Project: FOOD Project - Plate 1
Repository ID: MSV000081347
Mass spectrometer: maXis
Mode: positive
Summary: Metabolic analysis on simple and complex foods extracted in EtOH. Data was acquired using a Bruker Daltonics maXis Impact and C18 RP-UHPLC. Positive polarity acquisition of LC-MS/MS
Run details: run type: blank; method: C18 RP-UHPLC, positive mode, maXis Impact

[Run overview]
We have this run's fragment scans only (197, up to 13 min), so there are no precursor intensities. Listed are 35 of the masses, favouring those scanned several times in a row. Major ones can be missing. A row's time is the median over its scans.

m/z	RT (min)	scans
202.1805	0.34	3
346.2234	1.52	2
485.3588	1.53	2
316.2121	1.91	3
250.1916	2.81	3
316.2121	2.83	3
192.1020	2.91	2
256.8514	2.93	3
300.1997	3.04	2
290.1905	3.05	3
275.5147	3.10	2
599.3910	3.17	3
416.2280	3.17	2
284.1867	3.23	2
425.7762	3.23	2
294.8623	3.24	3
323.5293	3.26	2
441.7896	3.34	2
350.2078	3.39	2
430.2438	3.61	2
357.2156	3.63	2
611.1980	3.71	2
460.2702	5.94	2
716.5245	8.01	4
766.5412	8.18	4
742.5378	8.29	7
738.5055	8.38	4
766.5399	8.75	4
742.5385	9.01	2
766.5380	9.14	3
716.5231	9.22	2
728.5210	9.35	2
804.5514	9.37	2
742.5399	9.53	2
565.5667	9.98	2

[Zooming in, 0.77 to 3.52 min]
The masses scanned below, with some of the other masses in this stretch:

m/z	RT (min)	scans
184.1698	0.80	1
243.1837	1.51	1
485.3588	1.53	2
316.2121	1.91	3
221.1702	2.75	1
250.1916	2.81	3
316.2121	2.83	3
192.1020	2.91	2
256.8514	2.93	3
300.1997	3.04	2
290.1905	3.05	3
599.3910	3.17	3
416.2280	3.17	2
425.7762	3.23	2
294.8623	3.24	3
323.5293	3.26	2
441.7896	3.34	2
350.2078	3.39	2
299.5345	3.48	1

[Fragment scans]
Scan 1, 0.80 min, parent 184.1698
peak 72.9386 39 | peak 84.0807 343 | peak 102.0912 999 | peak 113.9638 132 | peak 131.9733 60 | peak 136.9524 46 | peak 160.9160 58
Ion C11H22NO+, likely [M+H]+ of C11H21NO; structure open.
Peak formulas, by exact mass:
- 102.0912 = C5H12NO+ (C6H10 lost)
- 84.0807 = C5H10N+ (C6H12O lost)

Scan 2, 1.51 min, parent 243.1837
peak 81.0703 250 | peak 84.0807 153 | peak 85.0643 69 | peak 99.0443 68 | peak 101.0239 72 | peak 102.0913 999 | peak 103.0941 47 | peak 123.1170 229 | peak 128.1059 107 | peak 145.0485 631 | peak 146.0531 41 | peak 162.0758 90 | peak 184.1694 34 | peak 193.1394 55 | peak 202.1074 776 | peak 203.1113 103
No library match. No formula scored well. By mass alone: 84.0807 C5H10N+, 81.0703 C6H9+.

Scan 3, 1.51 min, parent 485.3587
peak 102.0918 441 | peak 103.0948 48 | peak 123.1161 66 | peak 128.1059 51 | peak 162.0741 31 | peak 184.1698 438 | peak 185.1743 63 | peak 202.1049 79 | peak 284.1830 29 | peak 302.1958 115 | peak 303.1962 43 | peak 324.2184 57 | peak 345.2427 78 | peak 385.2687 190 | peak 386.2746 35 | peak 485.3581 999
[M+H]+ of C26H48N2O6; a weak lead is CC1(C)CC(OC(=O)CCC(=O)OC2CC(C)(C)N(CCO)C(C)(C)C2)CC(C)(C)N1CCO or something close to it. Likely class: Piperidines.
Peak formulas, by exact mass:
- 485.3581 = C26H49N2O6+ (precursor)
- 385.2687 = C20H37N2O5+ (C6H12O lost)
- 324.2184 = C18H30NO4+ (C8H19NO2 lost)
- 302.1958 = C15H28NO5+ (C11H21NO lost)
- 184.1698 = C11H22NO+
- 102.0918 = C5H12NO+
Chance of each structure for C26H48N2O6 [M+H]+:
- CC1(C)CC(OC(=O)CCC(=O)OC2CC(C)(C)N(CCO)C(C)(C)C2)CC(C)(C)N1CCO, p=30%
- CCON1C(C)(C)CC(OC(=O)CCC(=O)OC2CC(C)(C)N(OCC)C(C)(C)C2)CC1(C)C, p=5%
- other, p=65%

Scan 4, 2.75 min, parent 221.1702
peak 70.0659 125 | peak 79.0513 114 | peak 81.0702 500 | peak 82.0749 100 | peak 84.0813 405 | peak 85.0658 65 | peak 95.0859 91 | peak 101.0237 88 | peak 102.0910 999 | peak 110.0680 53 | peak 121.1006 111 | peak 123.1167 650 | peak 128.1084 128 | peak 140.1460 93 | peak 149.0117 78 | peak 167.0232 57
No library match. No formula scored well.

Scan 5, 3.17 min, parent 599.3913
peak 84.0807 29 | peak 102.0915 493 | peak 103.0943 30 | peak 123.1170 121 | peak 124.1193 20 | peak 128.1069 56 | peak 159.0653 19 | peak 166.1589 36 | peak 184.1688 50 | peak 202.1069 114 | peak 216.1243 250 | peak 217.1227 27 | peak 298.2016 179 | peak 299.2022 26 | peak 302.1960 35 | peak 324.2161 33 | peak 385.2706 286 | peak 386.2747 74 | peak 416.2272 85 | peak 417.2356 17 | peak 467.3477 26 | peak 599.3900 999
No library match. No formula scored well. By mass alone: 166.1589 C11H20N+, 128.1069 C7H14NO+, 102.0915 C5H12NO+, 84.0807 C5H10N+.

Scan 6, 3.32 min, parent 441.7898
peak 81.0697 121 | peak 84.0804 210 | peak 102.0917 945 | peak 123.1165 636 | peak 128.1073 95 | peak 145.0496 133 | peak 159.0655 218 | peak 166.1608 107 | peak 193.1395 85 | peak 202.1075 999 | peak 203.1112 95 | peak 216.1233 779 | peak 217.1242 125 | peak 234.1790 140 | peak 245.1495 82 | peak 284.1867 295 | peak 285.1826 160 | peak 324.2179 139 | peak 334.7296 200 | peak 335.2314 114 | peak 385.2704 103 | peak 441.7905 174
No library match. No formula scored well. By mass alone: 128.1073 C7H14NO+, 102.0917 C5H12NO+, 84.0804 C5H10N+, 81.0697 C6H9+.

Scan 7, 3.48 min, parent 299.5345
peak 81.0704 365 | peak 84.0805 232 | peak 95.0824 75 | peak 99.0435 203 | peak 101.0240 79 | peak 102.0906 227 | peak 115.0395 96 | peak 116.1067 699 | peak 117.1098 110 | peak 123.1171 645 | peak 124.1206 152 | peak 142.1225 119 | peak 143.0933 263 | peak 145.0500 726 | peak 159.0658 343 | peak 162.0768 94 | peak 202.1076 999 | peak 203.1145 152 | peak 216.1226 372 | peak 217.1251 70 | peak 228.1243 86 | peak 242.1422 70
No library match. No formula scored well. By mass alone: 84.0805 C5H10N+, 81.0704 C6H9+.

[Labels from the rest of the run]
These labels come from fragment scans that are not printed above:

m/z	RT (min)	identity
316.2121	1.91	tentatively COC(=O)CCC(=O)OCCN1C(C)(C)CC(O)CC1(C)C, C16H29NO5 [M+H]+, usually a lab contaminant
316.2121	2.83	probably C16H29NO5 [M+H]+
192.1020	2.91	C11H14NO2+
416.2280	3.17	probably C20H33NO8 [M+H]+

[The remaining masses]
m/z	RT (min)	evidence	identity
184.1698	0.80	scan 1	probably C11H21NO [M+H]+
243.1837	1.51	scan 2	unknown
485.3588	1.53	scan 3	tentatively CC1(C)CC(OC(=O)CCC(=O)OC2CC(C)(C)N(CCO)C(C)(C)C2)CC(C)(C)N1CCO or an isomer, C26H48N2O6 [M+H]+, usually a lab contaminant
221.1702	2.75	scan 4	unknown
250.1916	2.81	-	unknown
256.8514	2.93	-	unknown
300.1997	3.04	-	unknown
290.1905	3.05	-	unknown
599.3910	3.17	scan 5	unknown
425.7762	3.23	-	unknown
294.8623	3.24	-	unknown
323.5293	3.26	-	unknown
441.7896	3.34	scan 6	unknown
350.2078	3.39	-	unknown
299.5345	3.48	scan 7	unknown